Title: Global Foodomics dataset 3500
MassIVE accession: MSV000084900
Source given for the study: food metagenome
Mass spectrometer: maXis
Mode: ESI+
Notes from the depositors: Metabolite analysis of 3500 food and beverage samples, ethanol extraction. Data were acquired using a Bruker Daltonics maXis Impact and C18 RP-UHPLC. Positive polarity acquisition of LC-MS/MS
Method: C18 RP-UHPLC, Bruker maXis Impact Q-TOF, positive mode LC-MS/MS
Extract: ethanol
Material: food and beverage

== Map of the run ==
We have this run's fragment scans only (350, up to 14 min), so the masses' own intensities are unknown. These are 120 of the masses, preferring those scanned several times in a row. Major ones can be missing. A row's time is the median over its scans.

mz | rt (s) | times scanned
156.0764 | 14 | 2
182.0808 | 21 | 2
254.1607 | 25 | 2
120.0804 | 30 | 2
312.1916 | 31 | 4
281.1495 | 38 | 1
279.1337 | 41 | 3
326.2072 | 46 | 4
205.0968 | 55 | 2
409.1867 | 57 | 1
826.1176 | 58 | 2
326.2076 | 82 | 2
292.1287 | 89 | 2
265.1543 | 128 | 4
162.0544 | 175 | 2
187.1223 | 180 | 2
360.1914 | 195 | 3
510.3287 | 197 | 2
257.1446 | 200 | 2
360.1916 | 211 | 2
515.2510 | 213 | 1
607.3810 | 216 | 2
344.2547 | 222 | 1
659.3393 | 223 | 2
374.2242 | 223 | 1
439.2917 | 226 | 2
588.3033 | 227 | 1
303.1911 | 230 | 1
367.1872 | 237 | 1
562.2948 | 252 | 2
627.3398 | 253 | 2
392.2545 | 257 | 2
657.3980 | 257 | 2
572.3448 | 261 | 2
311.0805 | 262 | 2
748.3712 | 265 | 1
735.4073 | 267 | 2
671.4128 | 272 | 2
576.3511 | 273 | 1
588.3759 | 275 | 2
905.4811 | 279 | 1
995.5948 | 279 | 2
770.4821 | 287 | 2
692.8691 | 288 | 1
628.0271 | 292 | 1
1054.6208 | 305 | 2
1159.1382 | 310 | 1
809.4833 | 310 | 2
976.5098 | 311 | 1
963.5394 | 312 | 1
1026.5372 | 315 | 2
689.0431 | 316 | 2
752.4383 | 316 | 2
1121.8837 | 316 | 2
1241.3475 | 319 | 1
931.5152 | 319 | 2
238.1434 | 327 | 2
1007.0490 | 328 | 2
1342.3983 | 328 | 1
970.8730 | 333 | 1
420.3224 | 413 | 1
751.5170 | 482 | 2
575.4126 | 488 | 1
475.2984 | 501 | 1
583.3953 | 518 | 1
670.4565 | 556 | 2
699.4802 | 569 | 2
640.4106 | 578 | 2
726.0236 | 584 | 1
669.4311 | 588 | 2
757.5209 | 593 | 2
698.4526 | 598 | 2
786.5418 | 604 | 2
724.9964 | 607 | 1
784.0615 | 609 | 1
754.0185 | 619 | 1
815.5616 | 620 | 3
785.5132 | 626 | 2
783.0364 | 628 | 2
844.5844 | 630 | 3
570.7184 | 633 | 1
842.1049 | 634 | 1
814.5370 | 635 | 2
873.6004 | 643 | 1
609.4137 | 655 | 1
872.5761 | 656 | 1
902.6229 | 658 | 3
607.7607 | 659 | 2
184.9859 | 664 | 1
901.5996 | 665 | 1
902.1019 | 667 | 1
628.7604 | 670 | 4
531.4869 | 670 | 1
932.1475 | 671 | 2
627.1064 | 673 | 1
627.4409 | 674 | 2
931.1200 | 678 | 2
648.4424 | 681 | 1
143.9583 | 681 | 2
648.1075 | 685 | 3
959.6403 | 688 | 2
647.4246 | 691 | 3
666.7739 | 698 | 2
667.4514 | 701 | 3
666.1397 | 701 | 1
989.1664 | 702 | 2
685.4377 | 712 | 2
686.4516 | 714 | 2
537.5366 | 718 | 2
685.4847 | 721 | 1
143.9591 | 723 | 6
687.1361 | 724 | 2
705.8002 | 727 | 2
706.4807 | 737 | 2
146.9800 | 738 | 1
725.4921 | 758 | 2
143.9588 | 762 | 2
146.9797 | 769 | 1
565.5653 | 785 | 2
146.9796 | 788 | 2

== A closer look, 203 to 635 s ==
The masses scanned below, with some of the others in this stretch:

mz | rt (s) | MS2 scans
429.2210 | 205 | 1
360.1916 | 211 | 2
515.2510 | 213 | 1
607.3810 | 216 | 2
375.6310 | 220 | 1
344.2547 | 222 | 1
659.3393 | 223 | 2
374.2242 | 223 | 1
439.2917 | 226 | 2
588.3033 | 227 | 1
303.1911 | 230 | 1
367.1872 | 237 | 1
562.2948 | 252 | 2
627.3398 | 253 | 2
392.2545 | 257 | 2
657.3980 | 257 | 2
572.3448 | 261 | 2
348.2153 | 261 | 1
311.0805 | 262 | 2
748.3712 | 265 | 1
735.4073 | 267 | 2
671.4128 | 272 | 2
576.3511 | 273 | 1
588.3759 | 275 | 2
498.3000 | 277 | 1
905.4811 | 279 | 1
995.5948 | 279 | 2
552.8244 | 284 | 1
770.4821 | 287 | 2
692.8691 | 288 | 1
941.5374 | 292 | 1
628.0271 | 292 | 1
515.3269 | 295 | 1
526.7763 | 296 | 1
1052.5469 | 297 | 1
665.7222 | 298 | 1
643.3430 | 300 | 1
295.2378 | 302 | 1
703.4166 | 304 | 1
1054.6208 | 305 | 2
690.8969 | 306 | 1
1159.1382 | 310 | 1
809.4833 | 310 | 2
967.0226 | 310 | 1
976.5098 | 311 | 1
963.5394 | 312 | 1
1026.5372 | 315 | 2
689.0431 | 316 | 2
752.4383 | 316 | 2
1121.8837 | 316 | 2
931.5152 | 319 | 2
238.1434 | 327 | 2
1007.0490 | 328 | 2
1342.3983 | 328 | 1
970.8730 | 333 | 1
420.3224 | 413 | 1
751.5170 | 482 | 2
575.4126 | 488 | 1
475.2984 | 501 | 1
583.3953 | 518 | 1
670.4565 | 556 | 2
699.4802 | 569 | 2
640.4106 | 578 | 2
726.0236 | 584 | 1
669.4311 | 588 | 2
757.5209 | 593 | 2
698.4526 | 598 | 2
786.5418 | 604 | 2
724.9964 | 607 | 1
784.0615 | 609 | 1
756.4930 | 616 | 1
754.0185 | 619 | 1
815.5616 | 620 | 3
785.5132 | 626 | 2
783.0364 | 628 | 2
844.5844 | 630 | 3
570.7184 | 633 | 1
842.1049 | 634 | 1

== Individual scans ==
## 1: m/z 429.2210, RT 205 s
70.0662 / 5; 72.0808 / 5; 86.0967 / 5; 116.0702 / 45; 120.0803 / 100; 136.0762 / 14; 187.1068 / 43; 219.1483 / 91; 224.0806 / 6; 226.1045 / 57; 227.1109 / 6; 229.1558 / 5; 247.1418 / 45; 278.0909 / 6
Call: Low-mass fragments fit 120.0803 C8H10N+, 116.0702 C5H10NO2+, 86.0967 C5H12N+, 72.0808 C4H10N+. Formula: undetermined. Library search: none.

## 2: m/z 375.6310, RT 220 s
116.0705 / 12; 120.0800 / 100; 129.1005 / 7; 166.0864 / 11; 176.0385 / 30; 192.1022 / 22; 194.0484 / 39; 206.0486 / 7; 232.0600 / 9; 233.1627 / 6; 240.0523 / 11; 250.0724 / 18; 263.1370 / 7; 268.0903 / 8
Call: Low-mass fragments fit 166.0864 C9H12NO2+, 120.0800 C8H10N+, 116.0705 C5H10NO2+. Formula: undetermined. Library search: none.

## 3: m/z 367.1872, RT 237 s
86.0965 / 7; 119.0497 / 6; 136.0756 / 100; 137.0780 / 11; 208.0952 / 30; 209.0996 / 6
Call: Low-mass fragments fit 136.0756 C8H10NO+, 86.0965 C5H12N+. Formula: undetermined. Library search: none.

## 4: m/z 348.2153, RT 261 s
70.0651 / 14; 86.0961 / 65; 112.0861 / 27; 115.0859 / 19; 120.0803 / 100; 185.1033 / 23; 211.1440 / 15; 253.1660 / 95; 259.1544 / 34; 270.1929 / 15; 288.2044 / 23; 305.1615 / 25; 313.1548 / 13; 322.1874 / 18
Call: Low-mass fragments fit 120.0803 C8H10N+, 115.0859 C5H11N2O+, 112.0861 C5H10N3+, 86.0961 C5H12N+, 70.0651 C4H8N+. Formula: undetermined. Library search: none.

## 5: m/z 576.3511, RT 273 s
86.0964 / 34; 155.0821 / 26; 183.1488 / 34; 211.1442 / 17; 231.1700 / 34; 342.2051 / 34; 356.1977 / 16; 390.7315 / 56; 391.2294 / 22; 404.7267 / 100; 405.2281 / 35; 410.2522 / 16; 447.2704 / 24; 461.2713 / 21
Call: Tentative composition C28H46N7O6+. The call may need more than this one scan. (p = 0.64).
Assigned peaks: m/z 447.2704 C22H35N6O4+ loss of C6H11NO2; m/z 410.2522 C22H36NO6+ loss of C6H10N6; m/z 391.2294 C15H31N6O6+ loss of C13H15N; m/z 356.1977 C22H28O4+•; m/z 342.2051 C21H28NO3+; m/z 231.1700 C11H23N2O3+; m/z 211.1442 C11H19N2O2+; m/z 183.1488 C10H19N2O+; m/z 155.0821 C7H11N2O2+; m/z 86.0964 C5H12N+

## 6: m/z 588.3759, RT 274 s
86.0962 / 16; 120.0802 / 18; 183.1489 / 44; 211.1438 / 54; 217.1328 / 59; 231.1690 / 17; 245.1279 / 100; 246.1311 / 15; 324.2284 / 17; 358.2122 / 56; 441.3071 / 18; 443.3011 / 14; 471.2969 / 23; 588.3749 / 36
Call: C31H50N5O6+; most likely C31H49N5O6 as [M+H]+. No structure assigned. (p = 1.00). Likely class: Polypeptides.
Structure candidates for C31H49N5O6 [M+H]+, most likely first: CCC(C)C(NC(=O)C(NC(=O)C1CCCN1C(=O)C(N)Cc1ccccc1)C(C)CC)C(=O)NC(C(=O)O)C(C)C 15%; CCC(C)C(NC(=O)C1CCCN1C(=O)C(N)Cc1ccccc1)C(=O)NC(CC(C)C)C(=O)NC(C(=O)O)C(C)C 4%; other 81%
Assigned peaks: m/z 588.3749 precursor; m/z 443.3011 C25H39N4O3+ loss of C6H11NO3; m/z 441.3071 C22H41N4O5+ loss of C9H9NO; m/z 358.2122 C20H28N3O3+; m/z 324.2284 C17H30N3O3+; m/z 245.1279 C14H17N2O2+; m/z 231.1690 C11H23N2O3+; m/z 217.1328 C13H17N2O+; m/z 211.1438 C11H19N2O2+; m/z 183.1489 C10H19N2O+; m/z 120.0802 C8H10N+; m/z 86.0962 C5H12N+

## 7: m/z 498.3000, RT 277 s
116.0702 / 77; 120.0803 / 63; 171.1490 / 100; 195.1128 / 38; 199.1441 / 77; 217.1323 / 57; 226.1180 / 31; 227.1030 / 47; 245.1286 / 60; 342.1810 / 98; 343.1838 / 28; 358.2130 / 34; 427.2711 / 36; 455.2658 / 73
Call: Low-mass fragments fit 171.1490 C9H19N2O+, 120.0803 C8H10N+, 116.0702 C5H10NO2+. Formula: undetermined. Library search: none.

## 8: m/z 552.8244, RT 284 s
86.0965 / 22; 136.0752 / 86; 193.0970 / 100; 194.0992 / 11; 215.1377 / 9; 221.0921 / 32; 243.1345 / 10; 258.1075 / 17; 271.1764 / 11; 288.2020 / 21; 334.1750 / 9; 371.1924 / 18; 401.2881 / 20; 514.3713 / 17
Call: Low-mass fragments fit 136.0752 C8H10NO+, 86.0965 C5H12N+. Formula: undetermined. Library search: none.

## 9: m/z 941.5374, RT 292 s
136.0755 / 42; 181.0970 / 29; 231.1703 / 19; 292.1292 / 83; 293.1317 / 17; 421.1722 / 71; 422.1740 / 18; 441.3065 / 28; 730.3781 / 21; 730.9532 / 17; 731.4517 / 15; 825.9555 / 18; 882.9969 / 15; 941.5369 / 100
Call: Low-mass fragments fit 136.0755 C8H10NO+. Formula: undetermined. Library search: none.

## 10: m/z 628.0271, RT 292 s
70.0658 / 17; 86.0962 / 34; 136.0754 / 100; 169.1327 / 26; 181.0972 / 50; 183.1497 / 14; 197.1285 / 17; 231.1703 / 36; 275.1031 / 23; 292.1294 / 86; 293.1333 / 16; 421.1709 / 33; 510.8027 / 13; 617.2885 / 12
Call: Low-mass fragments fit 136.0754 C8H10NO+, 86.0962 C5H12N+. Formula: undetermined. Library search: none.

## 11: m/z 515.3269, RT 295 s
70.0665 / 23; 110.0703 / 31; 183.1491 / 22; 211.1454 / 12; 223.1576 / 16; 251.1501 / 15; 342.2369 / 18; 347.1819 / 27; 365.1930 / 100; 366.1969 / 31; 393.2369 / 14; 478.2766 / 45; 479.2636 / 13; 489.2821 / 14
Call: Formula: undetermined. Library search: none.

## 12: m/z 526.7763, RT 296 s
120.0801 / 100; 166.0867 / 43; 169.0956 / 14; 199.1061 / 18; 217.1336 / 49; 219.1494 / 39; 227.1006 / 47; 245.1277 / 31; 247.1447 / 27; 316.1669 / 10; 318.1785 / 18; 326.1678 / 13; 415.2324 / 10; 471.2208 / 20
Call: Low-mass fragments fit 120.0801 C8H10N+. Formula: undetermined. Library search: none.

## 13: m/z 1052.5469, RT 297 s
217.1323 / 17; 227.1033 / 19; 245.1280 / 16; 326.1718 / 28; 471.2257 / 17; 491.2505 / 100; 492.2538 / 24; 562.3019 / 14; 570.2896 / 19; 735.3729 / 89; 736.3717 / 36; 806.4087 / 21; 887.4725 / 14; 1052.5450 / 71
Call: Tentatively CC(NC(=O)C(NC(=O)C(N)Cc1ccccc1)C(C)C)C(=O)N1CCCC1C(=O)NC(Cc1ccccc1)C(=O)N1CCCC1C(=O)NC(CCC(=O)O)C(=O)NC(C(=O)NC(Cc1ccccc1)C(=O)O)C(C)C or a related isomer (C55H73N9O12, [M+H]+). (p = 0.67). Likely class: Carboxylic acids and derivatives.
Assigned peaks: m/z 1052.5450 precursor; m/z 326.1718 C16H20N7O+; m/z 245.1280 C14H17N2O2+; m/z 227.1033 C11H11N6+; m/z 217.1323 C13H17N2O+

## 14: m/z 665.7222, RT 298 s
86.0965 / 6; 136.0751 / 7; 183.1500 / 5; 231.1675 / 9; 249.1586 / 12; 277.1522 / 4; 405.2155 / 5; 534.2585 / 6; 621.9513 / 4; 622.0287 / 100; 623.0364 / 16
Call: Low-mass fragments fit 136.0751 C8H10NO+, 86.0965 C5H12N+. Formula: undetermined. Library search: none.

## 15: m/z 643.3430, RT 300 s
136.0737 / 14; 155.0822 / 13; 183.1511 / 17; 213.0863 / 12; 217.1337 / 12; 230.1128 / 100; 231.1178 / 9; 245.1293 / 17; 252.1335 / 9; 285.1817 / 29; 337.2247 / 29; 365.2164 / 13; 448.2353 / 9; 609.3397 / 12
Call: Formula: undetermined. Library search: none.

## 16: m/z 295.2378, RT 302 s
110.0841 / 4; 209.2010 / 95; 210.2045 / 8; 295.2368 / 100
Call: C17H31N2O2+; most likely C17H30N2O2 as [M+H]+. No structure assigned. (p = 0.86).
Assigned peaks: m/z 295.2368 precursor; m/z 209.2010 C13H25N2+ loss of C4H6O2

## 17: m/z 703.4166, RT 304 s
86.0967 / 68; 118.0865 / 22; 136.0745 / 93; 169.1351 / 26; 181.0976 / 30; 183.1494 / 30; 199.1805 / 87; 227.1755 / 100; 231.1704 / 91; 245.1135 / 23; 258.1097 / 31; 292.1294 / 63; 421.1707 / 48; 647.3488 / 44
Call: Low-mass fragments fit 118.0865 C5H12NO2+, 86.0967 C5H12N+. Formula: undetermined. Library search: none.

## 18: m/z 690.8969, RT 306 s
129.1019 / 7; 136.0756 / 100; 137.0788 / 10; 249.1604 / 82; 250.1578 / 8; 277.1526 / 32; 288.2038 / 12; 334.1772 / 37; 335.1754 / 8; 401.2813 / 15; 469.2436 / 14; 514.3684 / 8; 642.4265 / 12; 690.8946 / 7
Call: Low-mass fragments fit 136.0756 C8H10NO+, 129.1019 C6H13N2O+. Formula: undetermined. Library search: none.

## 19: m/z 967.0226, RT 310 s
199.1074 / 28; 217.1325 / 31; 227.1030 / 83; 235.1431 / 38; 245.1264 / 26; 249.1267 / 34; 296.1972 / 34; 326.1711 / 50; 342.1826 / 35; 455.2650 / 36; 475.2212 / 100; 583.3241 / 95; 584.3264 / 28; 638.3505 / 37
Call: Formula: undetermined. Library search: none.

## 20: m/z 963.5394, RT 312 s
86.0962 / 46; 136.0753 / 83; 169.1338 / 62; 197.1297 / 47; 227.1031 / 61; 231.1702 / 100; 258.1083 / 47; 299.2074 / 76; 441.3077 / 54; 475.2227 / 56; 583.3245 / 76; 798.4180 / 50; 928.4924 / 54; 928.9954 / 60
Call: Low-mass fragments fit 169.1338 C9H17N2O+, 136.0753 C8H10NO+, 86.0962 C5H12N+. Formula: undetermined. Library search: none.

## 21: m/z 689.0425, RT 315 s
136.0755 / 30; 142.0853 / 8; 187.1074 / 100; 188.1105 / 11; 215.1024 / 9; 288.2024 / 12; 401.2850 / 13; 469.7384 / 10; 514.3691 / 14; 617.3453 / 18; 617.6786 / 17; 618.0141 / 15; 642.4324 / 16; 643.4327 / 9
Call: Low-mass fragments fit 136.0755 C8H10NO+. Formula: undetermined. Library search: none.

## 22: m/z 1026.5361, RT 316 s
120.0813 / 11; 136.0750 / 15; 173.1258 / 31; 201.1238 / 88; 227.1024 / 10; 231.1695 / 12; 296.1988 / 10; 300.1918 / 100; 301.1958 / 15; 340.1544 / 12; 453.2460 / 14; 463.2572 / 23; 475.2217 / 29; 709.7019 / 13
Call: Low-mass fragments fit 136.0750 C8H10NO+. Formula: undetermined. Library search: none.

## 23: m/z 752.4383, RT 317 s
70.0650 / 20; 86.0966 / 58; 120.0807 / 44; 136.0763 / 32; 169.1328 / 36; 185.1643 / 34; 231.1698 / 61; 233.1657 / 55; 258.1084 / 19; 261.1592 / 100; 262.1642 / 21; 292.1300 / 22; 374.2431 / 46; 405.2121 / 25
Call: Low-mass fragments fit 120.0807 C8H10N+, 86.0966 C5H12N+, 70.0650 C4H8N+. Formula: undetermined. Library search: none.

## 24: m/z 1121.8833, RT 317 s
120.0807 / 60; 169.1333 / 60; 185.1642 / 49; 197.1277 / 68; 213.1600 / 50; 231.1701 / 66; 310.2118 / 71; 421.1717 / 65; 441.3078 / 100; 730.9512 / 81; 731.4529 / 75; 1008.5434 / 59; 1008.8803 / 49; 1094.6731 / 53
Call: Low-mass fragments fit 169.1333 C9H17N2O+, 120.0807 C8H10N+. Formula: undetermined. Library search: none.

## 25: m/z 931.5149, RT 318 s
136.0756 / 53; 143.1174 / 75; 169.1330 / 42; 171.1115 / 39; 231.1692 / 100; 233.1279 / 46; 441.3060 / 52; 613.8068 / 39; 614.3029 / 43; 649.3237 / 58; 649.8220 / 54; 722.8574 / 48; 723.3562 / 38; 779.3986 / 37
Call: Low-mass fragments fit 169.1330 C9H17N2O+, 143.1174 C7H15N2O+, 136.0756 C8H10NO+. Formula: undetermined. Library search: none.

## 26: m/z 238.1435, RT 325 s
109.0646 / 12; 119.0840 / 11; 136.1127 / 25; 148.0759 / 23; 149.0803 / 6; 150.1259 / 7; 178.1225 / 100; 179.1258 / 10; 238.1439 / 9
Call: C13H20NO3+; most likely C13H19NO3 as [M+H]+. No structure assigned. (p = 0.86).
Assigned peaks: m/z 238.1439 precursor; m/z 178.1225 C11H16NO+ loss of C2H4O2; m/z 148.0759 C9H10NO+ loss of C4H10O2; m/z 136.1127 C9H14N+ loss of C4H6O3; m/z 109.0646 C7H9O+ loss of C6H11NO2

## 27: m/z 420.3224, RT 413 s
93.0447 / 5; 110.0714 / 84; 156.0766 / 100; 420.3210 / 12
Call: Tentatively the lipid FA 18:1 amide of histidine (C24H41N3O3, [M+H]+). (p = 0.54).
Assigned peaks: m/z 420.3210 precursor; m/z 156.0766 C6H10N3O2+; m/z 110.0714 C5H8N3+; m/z 93.0447 C5H5N2+

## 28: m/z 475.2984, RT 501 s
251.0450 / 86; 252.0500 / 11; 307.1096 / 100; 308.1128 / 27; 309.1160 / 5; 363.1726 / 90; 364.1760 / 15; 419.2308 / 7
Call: C28H44O4P+; most likely C28H43O4P as [M+H]+. No structure assigned.

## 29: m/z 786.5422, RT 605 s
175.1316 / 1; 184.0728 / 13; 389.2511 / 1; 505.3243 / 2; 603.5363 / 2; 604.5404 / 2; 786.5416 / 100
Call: C46H77NO7P+; most likely C46H76NO7P as [M+H]+. No structure assigned. (p = 0.72). Likely class: Glycerophospholipids.
Assigned peaks: m/z 786.5416 precursor; m/z 603.5363 C42H69NO+•; m/z 184.0728 C5H15NO4P+; m/z 175.1316 C9H19O3+

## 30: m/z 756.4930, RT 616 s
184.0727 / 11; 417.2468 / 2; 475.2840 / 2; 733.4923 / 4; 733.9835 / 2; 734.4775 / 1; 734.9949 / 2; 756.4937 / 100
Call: Tentative composition C39H76KNO8P+. This ion alone may not settle the call.

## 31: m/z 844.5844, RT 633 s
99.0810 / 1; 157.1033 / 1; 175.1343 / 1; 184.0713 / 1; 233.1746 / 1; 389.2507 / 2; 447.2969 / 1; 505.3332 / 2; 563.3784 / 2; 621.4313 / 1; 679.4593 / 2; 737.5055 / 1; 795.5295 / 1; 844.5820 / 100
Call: Tentative composition C47H84NNaO8P+. This ion alone may not settle the call.

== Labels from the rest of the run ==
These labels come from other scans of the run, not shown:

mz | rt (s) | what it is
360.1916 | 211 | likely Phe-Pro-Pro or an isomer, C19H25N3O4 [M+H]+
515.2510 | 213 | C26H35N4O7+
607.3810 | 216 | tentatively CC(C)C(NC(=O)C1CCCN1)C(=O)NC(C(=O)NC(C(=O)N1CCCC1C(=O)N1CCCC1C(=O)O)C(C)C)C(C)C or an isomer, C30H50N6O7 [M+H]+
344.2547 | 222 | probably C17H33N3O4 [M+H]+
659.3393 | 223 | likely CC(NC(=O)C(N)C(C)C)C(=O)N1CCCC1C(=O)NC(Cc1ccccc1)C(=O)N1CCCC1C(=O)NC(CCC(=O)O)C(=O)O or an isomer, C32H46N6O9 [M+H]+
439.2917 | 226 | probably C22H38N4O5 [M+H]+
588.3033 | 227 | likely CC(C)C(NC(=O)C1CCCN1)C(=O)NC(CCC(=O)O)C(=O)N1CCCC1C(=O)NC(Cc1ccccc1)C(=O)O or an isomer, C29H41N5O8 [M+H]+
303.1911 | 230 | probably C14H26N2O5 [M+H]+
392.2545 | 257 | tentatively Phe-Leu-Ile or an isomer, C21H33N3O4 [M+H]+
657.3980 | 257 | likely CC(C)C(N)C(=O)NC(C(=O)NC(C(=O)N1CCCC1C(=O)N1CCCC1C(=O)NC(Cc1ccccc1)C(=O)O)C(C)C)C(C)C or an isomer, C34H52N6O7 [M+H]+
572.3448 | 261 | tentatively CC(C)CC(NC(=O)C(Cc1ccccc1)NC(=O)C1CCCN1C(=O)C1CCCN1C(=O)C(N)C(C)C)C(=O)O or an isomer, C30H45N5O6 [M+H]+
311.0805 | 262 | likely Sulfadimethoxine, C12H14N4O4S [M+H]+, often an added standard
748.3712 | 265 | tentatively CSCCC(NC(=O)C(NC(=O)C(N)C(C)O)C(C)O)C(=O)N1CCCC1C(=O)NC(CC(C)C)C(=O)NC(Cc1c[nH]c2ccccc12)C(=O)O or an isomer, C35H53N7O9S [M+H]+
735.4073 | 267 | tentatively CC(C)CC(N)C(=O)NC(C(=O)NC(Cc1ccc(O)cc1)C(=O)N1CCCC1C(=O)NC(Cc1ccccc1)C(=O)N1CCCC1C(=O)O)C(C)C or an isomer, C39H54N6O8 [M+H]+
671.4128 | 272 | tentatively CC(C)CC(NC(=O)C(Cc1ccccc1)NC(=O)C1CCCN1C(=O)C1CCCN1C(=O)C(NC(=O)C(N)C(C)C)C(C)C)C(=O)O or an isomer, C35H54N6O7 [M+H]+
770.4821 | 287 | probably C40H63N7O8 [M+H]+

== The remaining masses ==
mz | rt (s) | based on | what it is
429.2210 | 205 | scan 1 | not assigned
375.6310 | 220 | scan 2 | not assigned
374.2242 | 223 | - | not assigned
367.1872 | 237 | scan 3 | not assigned
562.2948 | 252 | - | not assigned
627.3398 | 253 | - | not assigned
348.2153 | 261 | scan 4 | not assigned
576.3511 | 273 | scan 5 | tentatively C28H46N7O6+
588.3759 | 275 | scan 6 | probably C31H49N5O6 [M+H]+
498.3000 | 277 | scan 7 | not assigned
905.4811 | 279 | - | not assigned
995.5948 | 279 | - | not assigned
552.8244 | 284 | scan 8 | not assigned
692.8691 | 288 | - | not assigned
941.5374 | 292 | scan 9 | not assigned
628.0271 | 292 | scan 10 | not assigned
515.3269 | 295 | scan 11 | not assigned
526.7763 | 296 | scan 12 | not assigned
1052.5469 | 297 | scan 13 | tentatively CC(NC(=O)C(NC(=O)C(N)Cc1ccccc1)C(C)C)C(=O)N1CCCC1C(=O)NC(Cc1ccccc1)C(=O)N1CCCC1C(=O)NC(CCC(=O)O)C(=O)NC(C(=O)NC(Cc1ccccc1)C(=O)O)C(C)C or an isomer, C55H73N9O12 [M+H]+
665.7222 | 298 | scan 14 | not assigned
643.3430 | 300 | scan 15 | not assigned
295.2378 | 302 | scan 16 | probably C17H30N2O2 [M+H]+
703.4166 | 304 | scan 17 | not assigned
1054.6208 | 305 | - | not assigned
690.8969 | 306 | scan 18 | not assigned
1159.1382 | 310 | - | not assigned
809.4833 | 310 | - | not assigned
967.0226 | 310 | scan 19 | not assigned
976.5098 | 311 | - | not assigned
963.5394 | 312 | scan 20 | not assigned
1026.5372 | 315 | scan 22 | not assigned
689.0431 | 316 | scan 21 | not assigned
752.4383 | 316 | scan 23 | not assigned
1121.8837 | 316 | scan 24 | not assigned
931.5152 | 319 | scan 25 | not assigned
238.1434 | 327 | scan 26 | probably C13H19NO3 [M+H]+
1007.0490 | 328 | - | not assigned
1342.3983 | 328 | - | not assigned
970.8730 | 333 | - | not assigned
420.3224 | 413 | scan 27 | tentatively FA 18:1 amide of histidine, C24H41N3O3 [M+H]+
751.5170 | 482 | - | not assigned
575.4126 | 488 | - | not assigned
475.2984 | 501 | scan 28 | probably C28H43O4P [M+H]+
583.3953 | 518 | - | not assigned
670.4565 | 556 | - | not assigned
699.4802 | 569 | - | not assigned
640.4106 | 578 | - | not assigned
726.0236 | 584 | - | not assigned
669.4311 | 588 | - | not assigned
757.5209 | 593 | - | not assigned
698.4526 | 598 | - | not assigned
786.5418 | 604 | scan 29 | probably C46H76NO7P [M+H]+
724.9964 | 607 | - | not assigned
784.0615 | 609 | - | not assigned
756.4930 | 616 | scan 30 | tentatively C39H76KNO8P+
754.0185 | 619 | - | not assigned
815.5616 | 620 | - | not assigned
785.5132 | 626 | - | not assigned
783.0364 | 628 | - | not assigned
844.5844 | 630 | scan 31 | tentatively C47H84NNaO8P+
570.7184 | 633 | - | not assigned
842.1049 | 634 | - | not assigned